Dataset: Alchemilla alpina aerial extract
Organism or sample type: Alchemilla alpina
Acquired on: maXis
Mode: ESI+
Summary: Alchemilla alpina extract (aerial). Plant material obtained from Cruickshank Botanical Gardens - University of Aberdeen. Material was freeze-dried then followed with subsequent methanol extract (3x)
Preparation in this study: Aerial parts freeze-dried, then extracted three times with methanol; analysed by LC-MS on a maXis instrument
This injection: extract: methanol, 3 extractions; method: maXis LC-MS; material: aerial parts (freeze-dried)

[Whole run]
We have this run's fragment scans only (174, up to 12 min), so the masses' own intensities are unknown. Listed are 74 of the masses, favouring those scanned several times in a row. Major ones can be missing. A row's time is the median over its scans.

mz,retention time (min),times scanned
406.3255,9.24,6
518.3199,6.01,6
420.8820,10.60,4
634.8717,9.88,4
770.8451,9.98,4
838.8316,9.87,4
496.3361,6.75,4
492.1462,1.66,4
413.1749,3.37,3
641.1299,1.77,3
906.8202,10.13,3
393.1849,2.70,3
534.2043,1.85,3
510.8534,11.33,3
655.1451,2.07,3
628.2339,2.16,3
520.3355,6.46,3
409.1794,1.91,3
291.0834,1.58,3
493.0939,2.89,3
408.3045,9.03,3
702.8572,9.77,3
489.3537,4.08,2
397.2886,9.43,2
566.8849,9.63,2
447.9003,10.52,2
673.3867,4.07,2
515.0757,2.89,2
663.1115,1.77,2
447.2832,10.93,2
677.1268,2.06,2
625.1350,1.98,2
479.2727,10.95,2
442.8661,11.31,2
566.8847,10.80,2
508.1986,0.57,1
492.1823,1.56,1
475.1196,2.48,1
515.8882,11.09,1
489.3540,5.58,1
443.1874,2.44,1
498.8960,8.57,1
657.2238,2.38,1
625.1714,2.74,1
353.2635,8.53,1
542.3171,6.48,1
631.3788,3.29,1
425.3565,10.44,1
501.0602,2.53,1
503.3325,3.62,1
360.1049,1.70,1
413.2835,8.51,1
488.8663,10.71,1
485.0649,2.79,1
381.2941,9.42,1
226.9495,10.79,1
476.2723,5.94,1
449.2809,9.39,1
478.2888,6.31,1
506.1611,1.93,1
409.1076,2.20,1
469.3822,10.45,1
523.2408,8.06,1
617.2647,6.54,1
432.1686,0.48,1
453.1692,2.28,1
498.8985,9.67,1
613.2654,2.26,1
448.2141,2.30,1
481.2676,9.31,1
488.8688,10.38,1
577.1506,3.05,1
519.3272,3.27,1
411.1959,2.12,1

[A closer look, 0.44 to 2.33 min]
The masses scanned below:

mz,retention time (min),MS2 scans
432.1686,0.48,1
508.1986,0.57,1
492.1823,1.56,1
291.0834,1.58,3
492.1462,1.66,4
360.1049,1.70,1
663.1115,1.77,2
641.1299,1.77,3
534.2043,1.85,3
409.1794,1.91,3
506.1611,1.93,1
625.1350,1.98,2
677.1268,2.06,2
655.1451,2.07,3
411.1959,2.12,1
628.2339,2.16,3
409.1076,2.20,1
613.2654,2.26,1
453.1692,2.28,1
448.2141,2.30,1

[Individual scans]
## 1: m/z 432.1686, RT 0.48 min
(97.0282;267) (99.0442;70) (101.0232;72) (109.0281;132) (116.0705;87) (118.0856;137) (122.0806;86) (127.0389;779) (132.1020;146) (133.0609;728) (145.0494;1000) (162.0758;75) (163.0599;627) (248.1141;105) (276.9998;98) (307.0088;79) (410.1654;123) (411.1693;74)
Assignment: Small ions: 132.1020 C6H14NO2+, 127.0389 C6H7O3+, 122.0806 C4H12NO3+, 118.0856 C5H12NO2+, 116.0705 C5H10NO2+, 109.0281 C6H5O2+, 101.0232 C4H5O3+, 99.0442 C5H7O2+, 97.0282 C5H5O2+.

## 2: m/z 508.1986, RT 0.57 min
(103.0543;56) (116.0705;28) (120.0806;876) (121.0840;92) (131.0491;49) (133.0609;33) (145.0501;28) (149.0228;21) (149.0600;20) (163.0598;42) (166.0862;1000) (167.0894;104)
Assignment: Small ions: 120.0806 C8H10N+, 103.0543 C8H7+.

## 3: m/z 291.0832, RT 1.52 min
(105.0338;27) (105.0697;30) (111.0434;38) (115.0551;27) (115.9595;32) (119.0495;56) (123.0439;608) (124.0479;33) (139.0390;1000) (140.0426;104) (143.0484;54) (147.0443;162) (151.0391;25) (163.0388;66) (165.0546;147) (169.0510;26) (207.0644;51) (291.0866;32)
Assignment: [M+H]+ of C15H14O6, probably epicatechin, Oc1cc(O)c2c(c1)OC(c1ccc(O)c(O)c1)C(O)C2. Likely class: Flavonoids.
Chance of each structure for C15H14O6 [M+H]+:
epicatechin, Oc1cc(O)c2c(c1)OC(c1ccc(O)c(O)c1)C(O)C2 81%
none of these 19%
Peaks:
119.0495 C8H7O+
123.0439 C7H7O2+
139.0390 C7H7O3+
143.0484 C10H7O+
147.0443 C9H7O2+
163.0388 C9H7O3+
165.0546 C9H9O3+
207.0644 C11H11O4+ (C4H4O2 lost)
291.0866 C15H15O6+ (precursor)

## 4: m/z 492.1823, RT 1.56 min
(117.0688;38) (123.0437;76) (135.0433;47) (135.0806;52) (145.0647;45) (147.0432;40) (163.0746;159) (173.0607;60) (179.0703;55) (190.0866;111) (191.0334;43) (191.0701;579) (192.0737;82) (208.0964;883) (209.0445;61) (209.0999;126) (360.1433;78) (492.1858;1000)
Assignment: Tentative composition C24H30NO10+.
Peaks:
123.0437 C7H7O2+
135.0433 C8H7O2+
135.0806 C9H11O+
145.0647 C10H9O+
147.0432 C9H7O2+
163.0746 C10H11O2+
179.0703 C10H11O3+
190.0866 C11H12NO2+
191.0334 C10H7O4+
191.0701 C11H11O3+
208.0964 C11H14NO3+
209.0445 C10H9O5+
360.1433 C19H22NO6+
492.1858 C24H30NO10+ (precursor)

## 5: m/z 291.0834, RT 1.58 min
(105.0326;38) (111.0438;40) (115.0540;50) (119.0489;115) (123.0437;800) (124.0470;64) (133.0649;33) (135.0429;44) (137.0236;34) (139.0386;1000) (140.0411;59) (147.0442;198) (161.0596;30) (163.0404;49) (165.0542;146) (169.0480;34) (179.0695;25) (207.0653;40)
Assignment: [M+H]+ of C15H14O6, probably epicatechin, Oc1cc(O)c2c(c1)OC(c1ccc(O)c(O)c1)C(O)C2.
Chance of each structure for C15H14O6 [M+H]+:
epicatechin, Oc1cc(O)c2c(c1)OC(c1ccc(O)c(O)c1)C(O)C2 82%
none of these 18%
Peaks:
111.0438 C6H7O2+ (piece *c1ccc(O)c(O)c1)
115.0540 C9H7+
119.0489 C8H7O+
123.0437 C7H7O2+
139.0386 C7H7O3+
147.0442 C9H7O2+
165.0542 C9H9O3+
207.0653 C11H11O4+ (C4H4O2 lost)

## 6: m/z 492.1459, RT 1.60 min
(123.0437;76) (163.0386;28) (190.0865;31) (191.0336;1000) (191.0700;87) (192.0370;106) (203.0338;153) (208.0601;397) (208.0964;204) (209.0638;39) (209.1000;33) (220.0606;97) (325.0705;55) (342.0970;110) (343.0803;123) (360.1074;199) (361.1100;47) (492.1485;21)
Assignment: C23H26NO11+; most likely C23H25NO11 as [M+H]+. No structure assigned.
Peaks:
123.0437 C7H7O2+
191.0336 C10H7O4+
191.0700 C11H11O3+
203.0338 C11H7O4+
208.0601 C10H10NO4+
208.0964 C11H14NO3+
220.0606 C11H10NO4+
325.0705 C18H13O6+
342.0970 C18H16NO6+
343.0803 C18H15O7+
360.1074 C18H18NO7+
492.1485 C23H26NO11+ (precursor)

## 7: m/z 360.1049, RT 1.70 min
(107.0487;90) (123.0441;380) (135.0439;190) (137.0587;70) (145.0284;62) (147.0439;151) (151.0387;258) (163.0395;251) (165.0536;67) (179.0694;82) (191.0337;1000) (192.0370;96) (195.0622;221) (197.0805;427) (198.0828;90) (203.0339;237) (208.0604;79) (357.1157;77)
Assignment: Tentative composition C18H18NO7+.
Peaks:
107.0487 C7H7O+
123.0441 C7H7O2+
135.0439 C8H7O2+
137.0587 C8H9O2+
145.0284 C9H5O2+
147.0439 C9H7O2+
151.0387 C8H7O3+
163.0395 C9H7O3+
165.0536 C9H9O3+
179.0694 C10H11O3+
191.0337 C10H7O4+
197.0805 C10H13O4+
203.0339 C11H7O4+
208.0604 C10H10NO4+

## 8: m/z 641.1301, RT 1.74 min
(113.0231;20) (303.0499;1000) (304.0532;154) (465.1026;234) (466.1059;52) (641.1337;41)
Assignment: Tentatively Nelumboside, O=C(O)C1OC(Oc2c(-c3ccc(O)c(O)c3)oc3cc(O)cc(O)c3c2=O)C(O)C(O)C1OC1OC(CO)C(O)C(O)C1O or a related isomer (C27H28O18, [M+H]+).
Peaks:
303.0499 C15H11O7+
465.1026 C21H21O12+
641.1337 C27H29O18+ (precursor)

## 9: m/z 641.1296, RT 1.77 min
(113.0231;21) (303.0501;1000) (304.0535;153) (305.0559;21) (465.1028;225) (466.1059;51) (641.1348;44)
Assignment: Tentatively Nelumboside, O=C(O)C1OC(Oc2c(-c3ccc(O)c(O)c3)oc3cc(O)cc(O)c3c2=O)C(O)C(O)C1OC1OC(CO)C(O)C(O)C1O or a related isomer (C27H28O18, [M+H]+). Likely class: Flavonoids.
Peaks:
303.0501 C15H11O7+
465.1028 C21H21O12+
641.1348 C27H29O18+ (precursor)

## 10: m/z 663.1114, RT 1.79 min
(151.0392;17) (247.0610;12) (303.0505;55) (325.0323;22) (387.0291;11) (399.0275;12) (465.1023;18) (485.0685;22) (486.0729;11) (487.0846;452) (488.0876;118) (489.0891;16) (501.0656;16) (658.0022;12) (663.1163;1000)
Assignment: Appears at about the same time as scan 8, and together they fit one molecule, C27H28O18, as [M+H]+ there and [M+Na]+ here. The ion is then C27H28NaO18+.
Peaks:
303.0505 C15H11O7+
325.0323 C15H10NaO7+
465.1023 C21H21O12+
485.0685 C21H18NaO12+
487.0846 C21H20NaO12+
663.1163 C27H28NaO18+ (precursor)

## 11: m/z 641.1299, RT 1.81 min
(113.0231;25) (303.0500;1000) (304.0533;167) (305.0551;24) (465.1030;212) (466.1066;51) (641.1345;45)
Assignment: Tentatively Nelumboside, O=C(O)C1OC(Oc2c(-c3ccc(O)c(O)c3)oc3cc(O)cc(O)c3c2=O)C(O)C(O)C1OC1OC(CO)C(O)C(O)C1O or a related isomer (C27H28O18, [M+H]+). Likely class: Flavonoids.
Peaks:
303.0500 C15H11O7+
465.1030 C21H21O12+
641.1345 C27H29O18+ (precursor)

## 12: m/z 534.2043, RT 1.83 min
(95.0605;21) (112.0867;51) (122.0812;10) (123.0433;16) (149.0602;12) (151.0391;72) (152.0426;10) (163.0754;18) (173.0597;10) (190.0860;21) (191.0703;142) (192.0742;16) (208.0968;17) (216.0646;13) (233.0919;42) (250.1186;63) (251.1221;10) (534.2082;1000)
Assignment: Small ions: 122.0812 C4H12NO3+, 112.0867 C5H10N3+, 95.0605 C5H7N2+. Formula candidates: C25H32N3O10+, score 0.09.

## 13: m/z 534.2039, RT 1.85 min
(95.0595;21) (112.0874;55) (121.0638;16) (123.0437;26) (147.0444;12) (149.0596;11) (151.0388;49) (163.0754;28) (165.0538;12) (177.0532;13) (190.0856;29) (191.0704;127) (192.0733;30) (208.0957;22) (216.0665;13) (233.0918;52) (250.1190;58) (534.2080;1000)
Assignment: Formula candidates: C25H32N3O10+, score 0.17.

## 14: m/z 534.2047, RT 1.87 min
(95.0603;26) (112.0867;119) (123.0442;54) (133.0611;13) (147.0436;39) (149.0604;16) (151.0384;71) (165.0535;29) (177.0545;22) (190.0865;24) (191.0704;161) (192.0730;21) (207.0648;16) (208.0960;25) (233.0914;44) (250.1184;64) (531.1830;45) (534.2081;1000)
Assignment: Small ions: 123.0442 C7H7O2+, 112.0867 C5H10N3+, 95.0603 C5H7N2+.

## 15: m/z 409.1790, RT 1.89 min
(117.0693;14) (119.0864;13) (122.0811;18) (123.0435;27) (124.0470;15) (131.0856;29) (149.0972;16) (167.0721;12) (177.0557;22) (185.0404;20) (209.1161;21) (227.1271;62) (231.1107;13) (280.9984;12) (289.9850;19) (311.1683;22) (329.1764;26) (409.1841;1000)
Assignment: Small ions: 131.0856 C10H11+, 122.0811 C4H12NO3+, 117.0693 C9H9+.

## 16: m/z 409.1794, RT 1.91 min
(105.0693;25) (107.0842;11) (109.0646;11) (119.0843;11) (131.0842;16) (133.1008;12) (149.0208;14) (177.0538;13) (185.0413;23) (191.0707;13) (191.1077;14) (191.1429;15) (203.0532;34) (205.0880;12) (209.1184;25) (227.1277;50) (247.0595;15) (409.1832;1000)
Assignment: C19H30NaO8+; most likely C19H30O8 as [M+Na]+. No structure assigned.
Chance of each structure for C19H30O8 [M+Na]+:
CC(=O)C=CC12OC1(C)CC(OC1OC(CO)C(O)C(O)C1O)CC2(C)C 6%
Citroside A, CC(=O)C=C=C1C(C)(C)CC(O)CC1(C)OC1OC(CO)C(O)C(O)C1O 4%
none of these 90%
Peaks:
105.0693 C8H9+
109.0646 C7H9O+
133.1008 C10H13+
149.0208 C6H6NaO3+
177.0538 C10H9O3+
185.0413 C6H10NaO5+
191.0707 C11H11O3+
191.1429 C13H19O+
203.0532 C6H12NaO6+
227.1277 C12H19O4+
409.1832 C19H30NaO8+ (precursor)

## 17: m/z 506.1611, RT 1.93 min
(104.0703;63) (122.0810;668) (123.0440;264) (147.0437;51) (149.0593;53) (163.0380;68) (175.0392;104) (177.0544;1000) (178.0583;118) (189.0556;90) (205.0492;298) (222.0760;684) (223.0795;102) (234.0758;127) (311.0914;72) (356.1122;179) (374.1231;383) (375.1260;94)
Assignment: Tentative composition C24H28NO11+.
Peaks:
123.0440 C7H7O2+
147.0437 C9H7O2+
149.0593 C9H9O2+
163.0380 C9H7O3+
175.0392 C10H7O3+
177.0544 C10H9O3+
205.0492 C11H9O4+
222.0760 C11H12NO4+
234.0758 C12H12NO4+
311.0914 C18H15O5+
356.1122 C19H18NO6+
374.1231 C19H20NO7+

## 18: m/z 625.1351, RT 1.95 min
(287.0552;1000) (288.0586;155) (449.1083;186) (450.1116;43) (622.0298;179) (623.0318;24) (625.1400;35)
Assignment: Tentative composition C27H29O17+.
Chance of each structure:
Cyanidin 3-(2''-glucuronosylglucoside), O=C(O)C1OC(OC2C(Oc3cc4c(O)cc(O)cc4[o+]c3-c3ccc(O)c(O)c3)OC(CO)C(O)C2O)C(O)C(O)C1O as [M]+ 6%
O=C(O)C1OC(OCC2OC(Oc3cc(O)c4c(=O)cc(-c5ccc(O)c(O)c5)oc4c3)C(O)C(O)C2O)C(O)C(O)C1O as [M+H]+ 5%
O=C(O)C1OC(OC2C(Oc3cc(O)c4c(=O)cc(-c5ccc(O)c(O)c5)oc4c3)OC(CO)C(O)C2O)C(O)C(O)C1O as [M+H]+ 3%
none of these 86%
Peaks:
287.0552 C15H11O6+
449.1083 C21H21O11+
625.1400 C27H29O17+ (precursor)

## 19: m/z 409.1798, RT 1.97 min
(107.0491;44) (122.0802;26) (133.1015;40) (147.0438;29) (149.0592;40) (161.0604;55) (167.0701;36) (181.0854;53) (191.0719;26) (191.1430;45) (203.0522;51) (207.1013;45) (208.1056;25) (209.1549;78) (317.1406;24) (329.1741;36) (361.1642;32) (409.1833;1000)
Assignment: Tentative composition C19H30NaO8+.
Peaks:
107.0491 C7H7O+
133.1015 C10H13+
147.0438 C9H7O2+
149.0592 C9H9O2+
161.0604 C10H9O2+
167.0701 C9H11O3+
181.0854 C10H13O3+
191.1430 C13H19O+
203.0522 C6H12NaO6+
207.1013 C12H15O3+
409.1833 C19H30NaO8+ (precursor)

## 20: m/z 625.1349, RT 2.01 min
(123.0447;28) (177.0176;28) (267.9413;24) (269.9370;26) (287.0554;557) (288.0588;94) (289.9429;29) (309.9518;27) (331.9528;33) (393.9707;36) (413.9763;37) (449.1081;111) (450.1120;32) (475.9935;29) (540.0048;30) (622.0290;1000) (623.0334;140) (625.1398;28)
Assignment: C27H29O17+; most likely C27H28O17 as [M+H]+. No structure assigned. Much of the strong signal is not assigned to this ion.

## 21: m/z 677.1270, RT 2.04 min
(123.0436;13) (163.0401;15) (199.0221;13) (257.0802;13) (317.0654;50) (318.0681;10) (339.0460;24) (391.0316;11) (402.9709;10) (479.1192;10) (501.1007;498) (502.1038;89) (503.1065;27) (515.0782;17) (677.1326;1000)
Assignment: C28H30NaO18+; most likely C28H30O18 as [M+Na]+. No structure assigned.
Peaks:
317.0654 C16H13O7+
339.0460 C16H12NaO7+
501.1007 C22H22NaO12+
677.1326 C28H30NaO18+ (precursor)

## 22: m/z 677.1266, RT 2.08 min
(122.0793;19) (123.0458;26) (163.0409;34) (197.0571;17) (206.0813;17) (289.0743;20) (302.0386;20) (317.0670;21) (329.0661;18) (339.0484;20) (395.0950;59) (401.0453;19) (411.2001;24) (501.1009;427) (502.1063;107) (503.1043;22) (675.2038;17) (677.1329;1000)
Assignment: C28H30NaO18+; most likely C28H30O18 as [M+Na]+. No structure assigned.
Peaks:
329.0661 C17H13O7+
395.0950 C16H20NaO10+
501.1009 C22H22NaO12+
677.1329 C28H30NaO18+ (precursor)

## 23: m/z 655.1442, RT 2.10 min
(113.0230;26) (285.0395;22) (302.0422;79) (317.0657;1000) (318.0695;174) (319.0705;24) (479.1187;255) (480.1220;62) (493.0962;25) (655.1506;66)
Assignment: Elutes with scan 21, and together they fit one molecule, C28H30O18, as [M+Na]+ there and [M+H]+ here. So this ion is probably C28H31O18+.
Peaks:
317.0657 C16H13O7+
479.1187 C22H23O12+
493.0962 C22H21O13+
655.1506 C28H31O18+ (precursor)

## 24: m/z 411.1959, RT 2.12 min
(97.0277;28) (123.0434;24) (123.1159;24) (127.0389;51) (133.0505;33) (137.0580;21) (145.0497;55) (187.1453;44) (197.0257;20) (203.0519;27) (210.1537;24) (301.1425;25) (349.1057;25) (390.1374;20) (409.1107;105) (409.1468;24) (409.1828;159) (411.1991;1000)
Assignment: Tentative composition C19H32NaO8+.

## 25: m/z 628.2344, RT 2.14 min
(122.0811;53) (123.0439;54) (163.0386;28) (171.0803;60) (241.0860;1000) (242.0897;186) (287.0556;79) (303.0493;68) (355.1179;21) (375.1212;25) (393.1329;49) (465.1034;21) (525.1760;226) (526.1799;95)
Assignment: Small ions: 123.0439 C7H7O2+, 122.0811 C4H12NO3+.

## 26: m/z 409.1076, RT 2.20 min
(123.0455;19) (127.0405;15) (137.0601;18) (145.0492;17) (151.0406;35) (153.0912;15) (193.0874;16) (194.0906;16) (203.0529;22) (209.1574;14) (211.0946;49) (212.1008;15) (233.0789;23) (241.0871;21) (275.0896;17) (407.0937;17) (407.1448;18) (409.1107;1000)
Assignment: Mass differences fit C6H8O6 to 233.0789. Small ions: 153.0912 C9H13O2+, 137.0601 C8H9O2+.

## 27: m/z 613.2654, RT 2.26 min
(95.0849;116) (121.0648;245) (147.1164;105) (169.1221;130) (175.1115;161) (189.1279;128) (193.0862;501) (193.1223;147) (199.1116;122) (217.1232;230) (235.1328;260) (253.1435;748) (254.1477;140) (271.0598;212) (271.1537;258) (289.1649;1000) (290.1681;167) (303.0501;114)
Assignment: The ion is C26H45O16+.
Peaks:
95.0849 C7H11+
121.0648 C8H9O+
147.1164 C11H15+
169.1221 C10H17O2+
175.1115 C12H15O+
189.1279 C13H17O+
193.0862 C11H13O3+
193.1223 C12H17O2+
199.1116 C14H15O+
217.1232 C14H17O2+
235.1328 C14H19O3+
253.1435 C14H21O4+
271.0598 C15H11O5+
271.1537 C14H23O5+
289.1649 C14H25O6+
303.0501 C15H11O7+

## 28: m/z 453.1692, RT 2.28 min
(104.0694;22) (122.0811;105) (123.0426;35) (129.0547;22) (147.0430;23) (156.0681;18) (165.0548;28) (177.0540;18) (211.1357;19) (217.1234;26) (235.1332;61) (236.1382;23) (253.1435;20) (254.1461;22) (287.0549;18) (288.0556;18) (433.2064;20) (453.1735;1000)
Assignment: The ion is C20H30NaO10+. This ion alone may not settle the call.

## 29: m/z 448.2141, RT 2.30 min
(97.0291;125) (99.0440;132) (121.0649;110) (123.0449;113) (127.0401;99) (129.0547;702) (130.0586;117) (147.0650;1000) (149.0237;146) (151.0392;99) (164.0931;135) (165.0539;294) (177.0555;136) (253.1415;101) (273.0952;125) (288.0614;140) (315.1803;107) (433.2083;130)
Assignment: C20H34NO10+; most likely C20H30O10 as [M+NH4]+. No structure assigned.
Chance of each structure for C20H30O10 [M+NH4]+:
CC1OC(OC2C(OCCc3ccccc3)OC(CO)C(O)C2O)C(O)C(O)C1O 15%
CC1OC(OC2C(O)C(CO)OC(OCCc3ccccc3)C2O)C(O)C(O)C1O 7%
2-Phenylethyl D-rutinoside, CC1OC(OCC2OC(OCCc3ccccc3)C(O)C(O)C2O)C(O)C(O)C1O 7%
CC1(O)COC(OCC2OC(OCCc3ccccc3)C(O)C(O)C2O)C(O)C1O 7%
none of these 64%
Peaks:
97.0291 C5H5O2+
99.0440 C5H7O2+
121.0649 C8H9O+
123.0449 C7H7O2+
129.0547 C6H9O3+
147.0650 C6H11O4+
149.0237 C8H5O3+
151.0392 C8H7O3+
165.0539 C9H9O3+
315.1803 C16H27O6+

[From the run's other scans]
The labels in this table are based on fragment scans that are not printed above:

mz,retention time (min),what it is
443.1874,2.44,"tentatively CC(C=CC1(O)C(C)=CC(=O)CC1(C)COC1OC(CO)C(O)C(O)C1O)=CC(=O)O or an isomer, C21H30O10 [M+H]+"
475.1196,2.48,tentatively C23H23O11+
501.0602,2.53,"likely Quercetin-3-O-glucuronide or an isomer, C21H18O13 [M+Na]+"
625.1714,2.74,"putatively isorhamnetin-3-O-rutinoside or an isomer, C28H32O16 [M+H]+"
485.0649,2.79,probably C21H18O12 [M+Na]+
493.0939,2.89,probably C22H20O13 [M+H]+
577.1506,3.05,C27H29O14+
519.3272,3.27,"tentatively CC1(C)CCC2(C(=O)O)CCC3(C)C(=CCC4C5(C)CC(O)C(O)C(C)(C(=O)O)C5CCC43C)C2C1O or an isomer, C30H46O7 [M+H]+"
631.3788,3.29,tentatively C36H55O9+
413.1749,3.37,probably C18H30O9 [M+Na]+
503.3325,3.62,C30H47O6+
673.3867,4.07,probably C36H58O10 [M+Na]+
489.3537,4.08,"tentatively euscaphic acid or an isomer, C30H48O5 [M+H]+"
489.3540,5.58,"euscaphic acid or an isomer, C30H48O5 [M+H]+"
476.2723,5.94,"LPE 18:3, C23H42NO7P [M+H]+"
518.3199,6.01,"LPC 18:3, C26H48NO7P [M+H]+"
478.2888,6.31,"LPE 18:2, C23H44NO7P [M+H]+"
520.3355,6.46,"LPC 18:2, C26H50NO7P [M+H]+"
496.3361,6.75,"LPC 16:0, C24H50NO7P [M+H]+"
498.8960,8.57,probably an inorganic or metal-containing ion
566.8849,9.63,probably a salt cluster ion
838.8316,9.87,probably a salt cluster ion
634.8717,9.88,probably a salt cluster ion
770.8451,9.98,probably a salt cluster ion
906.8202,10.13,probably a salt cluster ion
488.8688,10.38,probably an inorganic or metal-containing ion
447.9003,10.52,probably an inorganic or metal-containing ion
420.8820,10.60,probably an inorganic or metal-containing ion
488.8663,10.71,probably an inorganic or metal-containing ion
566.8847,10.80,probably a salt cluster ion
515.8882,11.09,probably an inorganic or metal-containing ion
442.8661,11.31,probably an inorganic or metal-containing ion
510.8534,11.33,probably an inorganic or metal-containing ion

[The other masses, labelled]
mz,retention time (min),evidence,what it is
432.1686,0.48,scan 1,no label
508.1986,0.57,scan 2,no label
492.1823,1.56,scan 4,tentatively C24H30NO10+
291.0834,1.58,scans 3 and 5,"likely epicatechin, C15H14O6 [M+H]+"
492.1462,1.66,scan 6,probably C23H25NO11 [M+H]+
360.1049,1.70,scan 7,tentatively C18H18NO7+
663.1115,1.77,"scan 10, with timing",probably [M+Na]+ of the molecule that gives 641.1299 (tentatively Nelumboside or an isomer)
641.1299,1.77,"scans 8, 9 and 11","tentatively Nelumboside or an isomer, C27H28O18 [M+H]+"
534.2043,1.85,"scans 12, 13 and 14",no label
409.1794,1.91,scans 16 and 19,probably C19H30O8 [M+Na]+
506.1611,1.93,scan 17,tentatively C24H28NO11+
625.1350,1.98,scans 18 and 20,probably C27H28O17 [M+H]+ (the spectrum may be mixed)
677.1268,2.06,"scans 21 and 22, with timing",probably [M+Na]+ of the molecule that gives 655.1451 (C28H30O18)
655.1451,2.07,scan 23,probably C28H30O18 [M+H]+
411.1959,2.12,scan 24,tentatively C19H32NaO8+
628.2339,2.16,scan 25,no label
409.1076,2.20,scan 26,no label
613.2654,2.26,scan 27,C26H45O16+
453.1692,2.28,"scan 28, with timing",probably [M+Na]+ of the molecule that gives 448.2141 (C20H30O10)
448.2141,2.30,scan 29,probably C20H30O10 [M+NH4]+
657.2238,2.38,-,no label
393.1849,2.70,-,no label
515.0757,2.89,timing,probably [M+Na]+ of the molecule that gives 493.0939 (C22H20O13)
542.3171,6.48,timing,probably [M+Na]+ of the molecule that gives 520.3355 (LPC 18:2)
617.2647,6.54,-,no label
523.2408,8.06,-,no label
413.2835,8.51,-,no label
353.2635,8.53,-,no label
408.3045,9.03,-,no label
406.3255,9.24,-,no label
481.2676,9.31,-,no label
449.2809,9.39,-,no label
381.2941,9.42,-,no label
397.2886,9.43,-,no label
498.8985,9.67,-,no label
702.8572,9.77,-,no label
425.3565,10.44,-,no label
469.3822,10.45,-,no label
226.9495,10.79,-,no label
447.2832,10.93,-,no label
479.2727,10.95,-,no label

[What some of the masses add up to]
- At 1.77 min, 2 masses probably come from one molecule, tentatively Nelumboside or an isomer (C27H28O18): 641.1299 [M+H]+ and 663.1115 [M+Na]+.
- At 2.07 min, 2 masses probably come from one molecule, C28H30O18: 655.1451 [M+H]+ and 677.1268 [M+Na]+.
- At 2.30 min, 2 masses probably come from one molecule, C20H30O10: 448.2141 [M+NH4]+ and 453.1692 [M+Na]+.
- At 2.89 min, 2 masses probably come from one molecule, C22H20O13: 493.0939 [M+H]+ and 515.0757 [M+Na]+.
- At 6.46 min, 2 masses probably come from one molecule, LPC 18:2 (C26H50NO7P): 520.3355 [M+H]+ and 542.3171 [M+Na]+.